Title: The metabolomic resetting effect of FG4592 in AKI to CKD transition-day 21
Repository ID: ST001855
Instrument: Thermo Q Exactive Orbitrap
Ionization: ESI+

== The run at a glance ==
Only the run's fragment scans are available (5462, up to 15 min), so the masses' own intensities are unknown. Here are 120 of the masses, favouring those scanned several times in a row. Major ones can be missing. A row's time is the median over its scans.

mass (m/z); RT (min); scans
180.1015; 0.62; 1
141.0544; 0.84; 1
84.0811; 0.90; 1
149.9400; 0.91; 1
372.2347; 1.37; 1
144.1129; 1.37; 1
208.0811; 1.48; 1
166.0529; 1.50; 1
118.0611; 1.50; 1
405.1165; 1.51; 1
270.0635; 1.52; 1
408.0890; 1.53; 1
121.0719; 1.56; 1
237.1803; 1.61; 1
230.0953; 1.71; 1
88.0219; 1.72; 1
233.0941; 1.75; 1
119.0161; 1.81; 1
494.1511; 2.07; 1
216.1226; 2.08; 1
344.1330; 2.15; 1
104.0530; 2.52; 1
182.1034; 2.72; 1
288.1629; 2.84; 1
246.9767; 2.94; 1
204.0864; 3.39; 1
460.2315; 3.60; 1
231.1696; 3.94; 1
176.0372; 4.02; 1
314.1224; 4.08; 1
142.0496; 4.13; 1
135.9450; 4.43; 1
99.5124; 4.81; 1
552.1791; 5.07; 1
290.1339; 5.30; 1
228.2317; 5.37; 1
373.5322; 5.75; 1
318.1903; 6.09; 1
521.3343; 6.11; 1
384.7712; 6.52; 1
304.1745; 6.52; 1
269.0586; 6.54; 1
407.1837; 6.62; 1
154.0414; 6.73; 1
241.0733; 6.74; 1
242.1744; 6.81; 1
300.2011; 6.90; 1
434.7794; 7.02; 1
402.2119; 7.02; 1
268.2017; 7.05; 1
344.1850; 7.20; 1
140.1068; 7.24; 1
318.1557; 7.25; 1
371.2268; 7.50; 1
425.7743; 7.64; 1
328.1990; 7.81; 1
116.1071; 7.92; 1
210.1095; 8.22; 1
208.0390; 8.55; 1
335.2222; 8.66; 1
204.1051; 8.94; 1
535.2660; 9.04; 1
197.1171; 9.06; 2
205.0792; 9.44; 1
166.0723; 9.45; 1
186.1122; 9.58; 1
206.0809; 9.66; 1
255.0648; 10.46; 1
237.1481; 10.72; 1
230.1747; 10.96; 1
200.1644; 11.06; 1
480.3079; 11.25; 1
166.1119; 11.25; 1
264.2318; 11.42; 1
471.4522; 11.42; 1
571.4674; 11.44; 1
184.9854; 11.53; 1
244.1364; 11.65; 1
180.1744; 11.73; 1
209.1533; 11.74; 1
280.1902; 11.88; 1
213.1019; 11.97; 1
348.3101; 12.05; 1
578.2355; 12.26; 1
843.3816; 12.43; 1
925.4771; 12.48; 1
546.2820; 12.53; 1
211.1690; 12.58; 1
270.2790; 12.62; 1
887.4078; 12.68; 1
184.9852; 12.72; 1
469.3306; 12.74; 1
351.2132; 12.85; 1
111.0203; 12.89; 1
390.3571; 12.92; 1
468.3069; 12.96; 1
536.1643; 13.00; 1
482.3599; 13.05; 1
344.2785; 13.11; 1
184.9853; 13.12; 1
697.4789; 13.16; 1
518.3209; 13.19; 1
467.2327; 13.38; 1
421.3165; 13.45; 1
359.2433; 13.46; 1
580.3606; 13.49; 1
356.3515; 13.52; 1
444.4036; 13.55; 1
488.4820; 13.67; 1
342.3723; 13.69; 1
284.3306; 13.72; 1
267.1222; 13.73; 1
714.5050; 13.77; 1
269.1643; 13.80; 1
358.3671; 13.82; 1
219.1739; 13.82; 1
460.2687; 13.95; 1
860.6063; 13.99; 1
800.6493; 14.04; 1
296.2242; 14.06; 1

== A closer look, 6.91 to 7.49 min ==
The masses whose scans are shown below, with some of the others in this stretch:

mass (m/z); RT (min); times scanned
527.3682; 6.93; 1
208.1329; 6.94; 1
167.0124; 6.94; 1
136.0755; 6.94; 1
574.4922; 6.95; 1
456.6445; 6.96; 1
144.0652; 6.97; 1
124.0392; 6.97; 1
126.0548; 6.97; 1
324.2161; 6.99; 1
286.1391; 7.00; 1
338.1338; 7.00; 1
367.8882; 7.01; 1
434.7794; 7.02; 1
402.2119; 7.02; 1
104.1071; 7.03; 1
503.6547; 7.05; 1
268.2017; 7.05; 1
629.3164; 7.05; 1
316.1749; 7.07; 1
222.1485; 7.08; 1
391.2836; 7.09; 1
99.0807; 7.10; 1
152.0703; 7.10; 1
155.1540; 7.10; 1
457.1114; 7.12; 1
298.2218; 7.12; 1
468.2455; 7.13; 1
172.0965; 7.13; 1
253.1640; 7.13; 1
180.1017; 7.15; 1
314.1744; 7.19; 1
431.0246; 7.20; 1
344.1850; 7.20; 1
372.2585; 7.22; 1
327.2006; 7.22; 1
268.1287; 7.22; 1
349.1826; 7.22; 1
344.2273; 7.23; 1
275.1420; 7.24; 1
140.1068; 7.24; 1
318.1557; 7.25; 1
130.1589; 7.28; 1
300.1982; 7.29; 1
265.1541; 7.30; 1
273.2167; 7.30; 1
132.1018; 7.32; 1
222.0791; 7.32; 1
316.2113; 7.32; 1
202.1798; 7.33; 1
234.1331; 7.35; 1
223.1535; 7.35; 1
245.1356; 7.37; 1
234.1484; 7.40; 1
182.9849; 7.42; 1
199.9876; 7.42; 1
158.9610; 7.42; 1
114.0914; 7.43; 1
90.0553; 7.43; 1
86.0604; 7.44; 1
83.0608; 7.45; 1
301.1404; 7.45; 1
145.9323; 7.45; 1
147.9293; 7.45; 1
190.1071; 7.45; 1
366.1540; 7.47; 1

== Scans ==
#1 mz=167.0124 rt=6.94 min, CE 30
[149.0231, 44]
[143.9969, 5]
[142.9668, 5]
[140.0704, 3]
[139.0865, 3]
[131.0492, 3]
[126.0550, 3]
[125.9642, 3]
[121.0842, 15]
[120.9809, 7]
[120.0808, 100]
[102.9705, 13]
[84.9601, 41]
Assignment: Not annotated. The spectrum may be mixed.

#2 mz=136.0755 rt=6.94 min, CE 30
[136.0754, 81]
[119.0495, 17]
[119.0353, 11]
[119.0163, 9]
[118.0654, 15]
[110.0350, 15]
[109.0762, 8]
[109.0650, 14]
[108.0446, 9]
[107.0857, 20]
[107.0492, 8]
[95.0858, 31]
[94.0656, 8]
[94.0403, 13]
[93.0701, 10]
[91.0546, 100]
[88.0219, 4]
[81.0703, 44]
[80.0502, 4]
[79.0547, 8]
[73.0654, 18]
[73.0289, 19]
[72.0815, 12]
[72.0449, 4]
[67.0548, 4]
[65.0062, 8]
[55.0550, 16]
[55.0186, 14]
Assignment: The ion is C8H10NO+. (p = 0.99).
Peak assignments:
55.0186 = C3H3O+
55.0550 = C4H7+
72.0449 = C3H6NO+
79.0547 = C6H7+
80.0502 = C5H6N+
81.0703 = C6H9+
91.0546 = C7H7+
93.0701 = C7H9+
94.0656 = C6H8N+
107.0492 = C7H7O+
108.0446 = C6H6NO+
109.0650 = C7H9O+
118.0654 = C8H8N+
119.0495 = C8H7O+
136.0754 = C8H10NO+ (precursor)

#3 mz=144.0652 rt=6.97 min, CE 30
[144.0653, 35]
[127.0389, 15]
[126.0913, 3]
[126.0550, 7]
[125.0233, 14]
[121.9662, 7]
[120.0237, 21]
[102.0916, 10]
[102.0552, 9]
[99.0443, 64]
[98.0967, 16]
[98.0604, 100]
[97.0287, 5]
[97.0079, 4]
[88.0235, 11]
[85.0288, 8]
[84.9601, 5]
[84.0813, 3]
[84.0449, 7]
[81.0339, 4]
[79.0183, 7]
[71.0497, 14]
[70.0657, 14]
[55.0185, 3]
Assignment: The ion is C6H10NO3+. (p = 0.98).
Peak assignments:
70.0657 = C4H8N+
71.0497 = C4H7O+
79.0183 = C5H3O+
81.0339 = C5H5O+
84.0449 = C4H6NO+
85.0288 = C4H5O2+
97.0287 = C5H5O2+
98.0604 = C5H8NO+
99.0443 = C5H7O2+
102.0552 = C4H8NO2+
126.0550 = C6H8NO2+
127.0389 = C6H7O3+
144.0653 = C6H10NO3+ (precursor)

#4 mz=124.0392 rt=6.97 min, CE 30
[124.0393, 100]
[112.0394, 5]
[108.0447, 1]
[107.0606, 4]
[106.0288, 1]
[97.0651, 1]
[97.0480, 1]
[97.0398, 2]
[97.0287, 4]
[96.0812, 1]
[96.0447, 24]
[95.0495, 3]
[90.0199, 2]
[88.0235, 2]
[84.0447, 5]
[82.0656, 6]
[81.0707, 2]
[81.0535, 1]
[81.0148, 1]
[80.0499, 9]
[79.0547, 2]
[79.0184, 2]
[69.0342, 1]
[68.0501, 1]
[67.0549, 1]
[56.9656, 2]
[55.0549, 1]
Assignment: The ion is C6H6NO2+. (p = 1.00).
Peak assignments:
68.0501 = C4H6N+
69.0342 = C4H5O+
79.0184 = C5H3O+
80.0499 = C5H6N+
96.0447 = C5H6NO+
97.0287 = C5H5O2+
124.0393 = C6H6NO2+ (precursor)

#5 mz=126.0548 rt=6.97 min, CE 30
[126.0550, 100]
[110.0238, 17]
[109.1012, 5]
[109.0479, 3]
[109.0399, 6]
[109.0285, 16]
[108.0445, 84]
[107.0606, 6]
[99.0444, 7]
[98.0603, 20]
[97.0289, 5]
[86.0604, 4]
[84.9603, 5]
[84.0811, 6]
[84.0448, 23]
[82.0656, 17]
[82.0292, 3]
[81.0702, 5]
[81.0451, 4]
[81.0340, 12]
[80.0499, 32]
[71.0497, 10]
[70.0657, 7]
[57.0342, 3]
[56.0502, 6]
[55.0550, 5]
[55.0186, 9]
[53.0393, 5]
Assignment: Likely formula C6H7NO2 ([M+H]+, ion C6H8NO2+). (p = 0.89).
Candidates for C6H7NO2 [M+H]+, with the chance of each:
4-Aminocatechol, Nc1ccc(O)c(O)c1 0.13
3-aminobenzene-1,2-diol, Nc1cccc(O)c1O 0.03
4-aminobenzene-1,3-diol, Nc1ccc(O)cc1O 0.03
none of these 0.81
Peak assignments:
53.0393 = C4H5+
55.0186 = C3H3O+
55.0550 = C4H7+
56.0502 = C3H6N+
57.0342 = C3H5O+
70.0657 = C4H8N+
71.0497 = C4H7O+
80.0499 = C5H6N+
81.0340 = C5H5O+
82.0656 = C5H8N+
84.0448 = C4H6NO+
97.0289 = C5H5O2+
98.0603 = C5H8NO+
99.0444 = C5H7O2+
108.0445 = C6H6NO+
109.0285 = C6H5O2+
110.0238 = C5H4NO2+
126.0550 = C6H8NO2+ (precursor)

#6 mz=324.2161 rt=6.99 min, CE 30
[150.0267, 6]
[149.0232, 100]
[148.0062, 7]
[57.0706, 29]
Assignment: Likely formula C18H26O4 ([M+NH4]+, ion C18H30NO4+). (p = 0.96). Likely class: Benzene and substituted derivatives.
Peak assignments:
57.0706 = C4H9+
149.0232 = C8H5O3+

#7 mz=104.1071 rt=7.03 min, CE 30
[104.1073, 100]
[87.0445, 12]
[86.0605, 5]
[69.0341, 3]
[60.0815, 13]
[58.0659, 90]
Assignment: The ion is C5H14NO+. (p = 1.00). Likely class: Organonitrogen compounds.
Peak assignments:
58.0659 = C3H8N+
60.0815 = C3H10N+
104.1073 = C5H14NO+ (precursor)

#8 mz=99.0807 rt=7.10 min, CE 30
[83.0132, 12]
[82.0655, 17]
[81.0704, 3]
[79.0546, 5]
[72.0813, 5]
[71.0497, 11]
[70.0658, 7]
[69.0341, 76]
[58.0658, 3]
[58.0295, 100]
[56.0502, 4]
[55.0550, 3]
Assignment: Tentative composition C6H11O+. The spectrum may be mixed.

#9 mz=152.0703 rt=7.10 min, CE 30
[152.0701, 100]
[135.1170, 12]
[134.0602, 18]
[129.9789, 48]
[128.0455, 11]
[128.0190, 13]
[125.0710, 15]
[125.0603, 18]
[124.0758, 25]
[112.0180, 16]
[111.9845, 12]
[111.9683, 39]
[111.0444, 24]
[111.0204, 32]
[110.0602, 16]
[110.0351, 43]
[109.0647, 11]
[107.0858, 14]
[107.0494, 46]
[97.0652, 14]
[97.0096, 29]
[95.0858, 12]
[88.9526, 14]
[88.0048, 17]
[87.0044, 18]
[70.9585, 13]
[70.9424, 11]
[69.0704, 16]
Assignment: The ion is C8H10NO2+.

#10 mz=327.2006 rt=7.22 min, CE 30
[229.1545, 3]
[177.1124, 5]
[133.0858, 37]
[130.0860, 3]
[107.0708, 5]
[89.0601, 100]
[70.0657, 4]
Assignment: Best structure, with high confidence: heptaethylene glycol, OCCOCCOCCOCCOCCOCCOCCO (C14H30O8, [M+H]+). (p = 0.96). Likely class: Organooxygen compounds.
Candidates for C14H30O8 [M+H]+, with the chance of each:
heptaethylene glycol, OCCOCCOCCOCCOCCOCCOCCO 0.96
none of these 0.04
Peak assignments:
89.0601 = C4H9O2+ from *CCOCCO
107.0708 = C4H11O3+ from *OCCOCCO
133.0858 = C6H13O3+ from *CCOCCOCCO
177.1124 = C8H17O4+ from *CCOCCOCCOCCO

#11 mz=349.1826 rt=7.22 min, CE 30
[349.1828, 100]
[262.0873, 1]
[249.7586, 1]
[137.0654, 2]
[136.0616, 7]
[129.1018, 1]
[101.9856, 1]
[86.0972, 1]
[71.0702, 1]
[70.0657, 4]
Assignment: Elutes with scan 10, and together they fit one molecule, C14H30O8, as [M+H]+ there and [M+Na]+ here. From this scan alone: Fragments with one fitting formula: 136.0616 C5H6N5+, 70.0657 C4H8N+. Often a marker: 136.0616 (protonated adenine), 70.0657 (proline immonium); isomers are possible.

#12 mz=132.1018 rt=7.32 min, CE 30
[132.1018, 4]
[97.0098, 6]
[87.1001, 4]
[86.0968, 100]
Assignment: [M+H]+ of C6H13NO2; a weak lead is Leucine, CC(C)CC(N)C(=O)O or something close to it. (p = 0.62). Likely class: Carboxylic acids and derivatives.
Peak assignments:
86.0968 = C5H12N+
132.1018 = C6H14NO2+ (precursor)

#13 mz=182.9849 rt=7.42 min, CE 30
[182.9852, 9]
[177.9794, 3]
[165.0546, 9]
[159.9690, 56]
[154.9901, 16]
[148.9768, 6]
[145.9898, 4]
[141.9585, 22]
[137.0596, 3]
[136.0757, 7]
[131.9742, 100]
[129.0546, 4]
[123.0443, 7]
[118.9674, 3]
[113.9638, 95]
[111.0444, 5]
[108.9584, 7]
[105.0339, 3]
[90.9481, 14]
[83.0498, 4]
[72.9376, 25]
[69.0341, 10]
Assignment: Likely inorganic or metal-containing ion. (p = 0.80)

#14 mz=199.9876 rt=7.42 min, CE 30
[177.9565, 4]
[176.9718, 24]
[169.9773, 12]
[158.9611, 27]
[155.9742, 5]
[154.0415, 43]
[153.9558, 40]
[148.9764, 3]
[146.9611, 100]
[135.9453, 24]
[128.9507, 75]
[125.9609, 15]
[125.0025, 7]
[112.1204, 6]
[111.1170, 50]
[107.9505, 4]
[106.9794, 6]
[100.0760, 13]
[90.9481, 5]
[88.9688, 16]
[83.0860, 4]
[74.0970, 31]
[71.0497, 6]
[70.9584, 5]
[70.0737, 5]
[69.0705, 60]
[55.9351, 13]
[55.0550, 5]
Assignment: Reads as iron adduct ion (FeC5H8N2O3+). (p = 0.96)

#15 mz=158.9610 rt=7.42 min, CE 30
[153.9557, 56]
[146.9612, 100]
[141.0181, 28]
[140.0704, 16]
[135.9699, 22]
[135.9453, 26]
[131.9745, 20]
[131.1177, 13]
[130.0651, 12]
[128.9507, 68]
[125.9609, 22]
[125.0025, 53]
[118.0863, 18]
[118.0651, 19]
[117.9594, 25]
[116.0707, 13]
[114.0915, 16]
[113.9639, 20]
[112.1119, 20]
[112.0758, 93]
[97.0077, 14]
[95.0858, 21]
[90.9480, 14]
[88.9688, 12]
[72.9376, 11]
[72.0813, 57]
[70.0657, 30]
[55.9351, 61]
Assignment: Reads as iron adduct ion (FeC3H5NO3+). (p = 0.97)

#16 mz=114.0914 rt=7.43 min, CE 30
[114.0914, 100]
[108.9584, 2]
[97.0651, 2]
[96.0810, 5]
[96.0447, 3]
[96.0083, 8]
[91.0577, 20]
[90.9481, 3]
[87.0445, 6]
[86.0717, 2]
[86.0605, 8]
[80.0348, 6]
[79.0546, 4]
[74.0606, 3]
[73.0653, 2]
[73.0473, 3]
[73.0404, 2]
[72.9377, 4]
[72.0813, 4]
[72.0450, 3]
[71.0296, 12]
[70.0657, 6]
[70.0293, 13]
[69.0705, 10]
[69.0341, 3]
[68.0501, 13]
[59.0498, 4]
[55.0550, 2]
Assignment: Likely formula C6H11NO ([M+H]+, ion C6H12NO+). (p = 0.77) The spectrum may be mixed.
Candidates for C6H11NO [M+H]+, with the chance of each:
Caprolactam, OC1=NCCCCC1 0.36
2-hydroxyhexanenitrile, CCCCC(O)C#N 0.04
none of these 0.60
Peak assignments:
55.0550 = C4H7+
59.0498 = C3H7O+
68.0501 = C4H6N+
69.0341 = C4H5O+
69.0705 = C5H9+
70.0293 = C3H4NO+
70.0657 = C4H8N+
72.0450 = C3H6NO+
72.0813 = C4H10N+
73.0653 = C4H9O+
74.0606 = C3H8NO+
79.0546 = C6H7+
86.0605 = C4H8NO+
96.0810 = C6H10N+
97.0651 = C6H9O+
114.0914 = C6H12NO+ (precursor)

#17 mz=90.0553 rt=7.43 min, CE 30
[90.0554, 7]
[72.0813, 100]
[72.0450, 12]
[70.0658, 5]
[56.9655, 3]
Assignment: Fragments with one fitting formula: 72.0450 C3H6NO+. The spectrum may be mixed.

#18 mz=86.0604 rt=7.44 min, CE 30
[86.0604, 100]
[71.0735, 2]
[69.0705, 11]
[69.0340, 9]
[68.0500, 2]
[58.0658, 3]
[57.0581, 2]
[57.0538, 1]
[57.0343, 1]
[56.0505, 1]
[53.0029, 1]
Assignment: Precursor loses NH3 to 69.0340. Fragments with one fitting formula: 69.0340 C4H5O+, 68.0500 C4H6N+. The spectrum may be mixed.

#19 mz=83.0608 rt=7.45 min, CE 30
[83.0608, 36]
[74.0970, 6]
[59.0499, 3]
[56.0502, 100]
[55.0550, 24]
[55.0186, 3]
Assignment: Precursor loses HCN to 56.0502.

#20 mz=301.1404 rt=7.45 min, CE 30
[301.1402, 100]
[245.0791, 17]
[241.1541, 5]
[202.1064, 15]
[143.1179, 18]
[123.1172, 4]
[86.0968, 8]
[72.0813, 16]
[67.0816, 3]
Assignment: Precursor loses C4H8 to 245.0791. Fragments with one fitting formula: 143.1179 C7H15N2O+, 123.1172 C9H15+, 86.0968 C5H12N+, 72.0813 C4H10N+. Often a marker: 86.0968 (leucine or isoleucine immonium); isomers are possible.

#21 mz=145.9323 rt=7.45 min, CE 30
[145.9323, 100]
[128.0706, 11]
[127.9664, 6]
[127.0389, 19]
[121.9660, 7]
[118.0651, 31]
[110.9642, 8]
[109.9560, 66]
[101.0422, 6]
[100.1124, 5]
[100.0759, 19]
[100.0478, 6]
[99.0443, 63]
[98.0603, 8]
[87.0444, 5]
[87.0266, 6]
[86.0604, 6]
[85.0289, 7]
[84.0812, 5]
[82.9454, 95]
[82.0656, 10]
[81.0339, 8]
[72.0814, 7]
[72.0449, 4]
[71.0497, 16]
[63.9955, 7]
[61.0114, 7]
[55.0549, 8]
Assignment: Likely formula C2H2Cl3N ([M+H]+, ion C2H3Cl3N+). The spectrum may be mixed.

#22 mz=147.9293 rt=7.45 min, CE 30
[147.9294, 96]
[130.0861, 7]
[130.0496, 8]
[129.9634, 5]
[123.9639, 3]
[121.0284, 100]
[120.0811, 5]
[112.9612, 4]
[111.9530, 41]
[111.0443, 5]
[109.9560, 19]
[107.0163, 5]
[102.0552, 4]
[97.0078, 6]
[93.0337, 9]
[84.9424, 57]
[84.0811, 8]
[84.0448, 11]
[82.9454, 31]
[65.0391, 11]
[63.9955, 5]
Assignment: Tentative composition C2H3Cl3N+. The selected precursor is its M+2 isotope peak.

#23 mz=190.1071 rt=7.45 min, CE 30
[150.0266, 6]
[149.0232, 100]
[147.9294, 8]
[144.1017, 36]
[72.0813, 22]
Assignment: The ion is C8H16NO4+. Much of the strong signal is not assigned to this ion. The spectrum may be mixed.

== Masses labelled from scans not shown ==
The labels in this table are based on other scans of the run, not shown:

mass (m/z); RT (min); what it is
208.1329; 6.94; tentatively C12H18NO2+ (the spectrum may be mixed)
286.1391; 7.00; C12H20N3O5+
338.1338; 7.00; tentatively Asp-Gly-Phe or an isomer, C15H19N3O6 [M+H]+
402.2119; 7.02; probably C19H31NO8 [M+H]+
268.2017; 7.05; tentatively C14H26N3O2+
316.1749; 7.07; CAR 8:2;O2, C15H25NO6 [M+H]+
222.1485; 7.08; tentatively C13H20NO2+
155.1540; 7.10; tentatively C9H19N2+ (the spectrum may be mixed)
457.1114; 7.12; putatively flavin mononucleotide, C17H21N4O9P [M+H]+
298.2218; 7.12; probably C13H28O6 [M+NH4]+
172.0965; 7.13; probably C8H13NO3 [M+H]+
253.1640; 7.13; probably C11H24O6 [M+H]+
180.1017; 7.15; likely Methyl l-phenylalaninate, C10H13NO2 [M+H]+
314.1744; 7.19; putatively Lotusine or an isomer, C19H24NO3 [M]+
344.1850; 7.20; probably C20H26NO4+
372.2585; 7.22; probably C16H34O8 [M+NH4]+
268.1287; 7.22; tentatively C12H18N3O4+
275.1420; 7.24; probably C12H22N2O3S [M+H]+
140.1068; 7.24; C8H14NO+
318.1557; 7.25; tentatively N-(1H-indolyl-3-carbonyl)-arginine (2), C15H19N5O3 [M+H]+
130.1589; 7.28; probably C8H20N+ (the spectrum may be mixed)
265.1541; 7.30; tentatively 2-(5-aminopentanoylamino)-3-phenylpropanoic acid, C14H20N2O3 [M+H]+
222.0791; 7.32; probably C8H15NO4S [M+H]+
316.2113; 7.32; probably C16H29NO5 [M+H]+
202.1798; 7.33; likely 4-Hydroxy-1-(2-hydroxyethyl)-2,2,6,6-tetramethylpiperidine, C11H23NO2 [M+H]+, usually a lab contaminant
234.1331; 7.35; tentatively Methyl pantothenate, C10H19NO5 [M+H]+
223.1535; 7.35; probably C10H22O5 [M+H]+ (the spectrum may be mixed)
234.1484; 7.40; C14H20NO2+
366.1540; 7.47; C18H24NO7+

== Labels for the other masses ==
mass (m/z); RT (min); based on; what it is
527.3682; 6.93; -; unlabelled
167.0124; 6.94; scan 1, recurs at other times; unlabelled (perhaps background, or a peak's tail)
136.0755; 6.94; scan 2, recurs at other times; C8H10NO+ (perhaps background, or a peak's tail)
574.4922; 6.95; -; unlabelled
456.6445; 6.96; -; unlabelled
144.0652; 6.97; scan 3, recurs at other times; C6H10NO3+ (perhaps background, or a peak's tail)
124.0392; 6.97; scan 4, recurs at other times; C6H6NO2+ (perhaps background, or a peak's tail)
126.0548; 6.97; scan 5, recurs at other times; probably C6H7NO2 [M+H]+ (perhaps background, or a peak's tail)
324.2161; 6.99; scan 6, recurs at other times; probably C18H26O4 [M+NH4]+ (perhaps background, or a peak's tail)
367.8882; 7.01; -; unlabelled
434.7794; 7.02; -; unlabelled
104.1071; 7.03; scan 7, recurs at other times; C5H14NO+ (perhaps background, or a peak's tail)
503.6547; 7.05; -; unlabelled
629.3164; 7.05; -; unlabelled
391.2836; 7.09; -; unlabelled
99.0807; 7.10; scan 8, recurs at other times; tentatively C6H11O+ (the spectrum may be mixed) (perhaps background, or a peak's tail)
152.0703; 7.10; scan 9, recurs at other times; probably C8H10NO2+ (perhaps background, or a peak's tail)
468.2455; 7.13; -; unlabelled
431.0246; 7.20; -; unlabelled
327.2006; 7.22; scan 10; heptaethylene glycol, C14H30O8 [M+H]+, usually a lab contaminant
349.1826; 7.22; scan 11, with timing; probably [M+Na]+ of the molecule that gives 327.2006 (heptaethylene glycol), usually a lab contaminant
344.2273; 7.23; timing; probably [M+NH4]+ of the molecule that gives 327.2006 (heptaethylene glycol), usually a lab contaminant
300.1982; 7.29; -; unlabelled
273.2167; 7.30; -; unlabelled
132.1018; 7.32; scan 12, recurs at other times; tentatively Leucine or an isomer, C6H13NO2 [M+H]+ (perhaps background, or a peak's tail)
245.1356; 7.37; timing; probably [M+Na]+ of the molecule that gives 223.1535 (C10H22O5)
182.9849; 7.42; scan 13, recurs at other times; probably an inorganic or metal-containing ion (perhaps background, or a peak's tail)
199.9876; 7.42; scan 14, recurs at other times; probably an iron adduct ion (perhaps background, or a peak's tail)
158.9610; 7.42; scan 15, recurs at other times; probably an iron adduct ion (perhaps background, or a peak's tail)
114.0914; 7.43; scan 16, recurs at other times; probably C6H11NO [M+H]+ (the spectrum may be mixed) (perhaps background, or a peak's tail)
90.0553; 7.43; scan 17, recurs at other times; unlabelled (perhaps background, or a peak's tail)
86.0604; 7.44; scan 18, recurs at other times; unlabelled (perhaps background, or a peak's tail)
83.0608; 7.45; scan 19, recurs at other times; unlabelled (perhaps background, or a peak's tail)
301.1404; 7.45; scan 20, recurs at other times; unlabelled (perhaps background, or a peak's tail)
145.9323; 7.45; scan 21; probably C2H2Cl3N [M+H]+ (the spectrum may be mixed)
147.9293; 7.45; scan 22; perhaps an isotope peak of C2H3Cl3N+
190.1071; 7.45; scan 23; probably C8H16NO4+ (the spectrum may be mixed)

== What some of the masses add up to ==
- At 7.22 min, 3 masses probably come from one molecule, heptaethylene glycol (C14H30O8), usually a lab contaminant: 327.2006 [M+H]+, 349.1826 [M+Na]+ and 344.2273 [M+NH4]+.
- At 7.35 min, 2 masses probably come from one molecule, C10H22O5: 223.1535 [M+H]+ and 245.1356 [M+Na]+.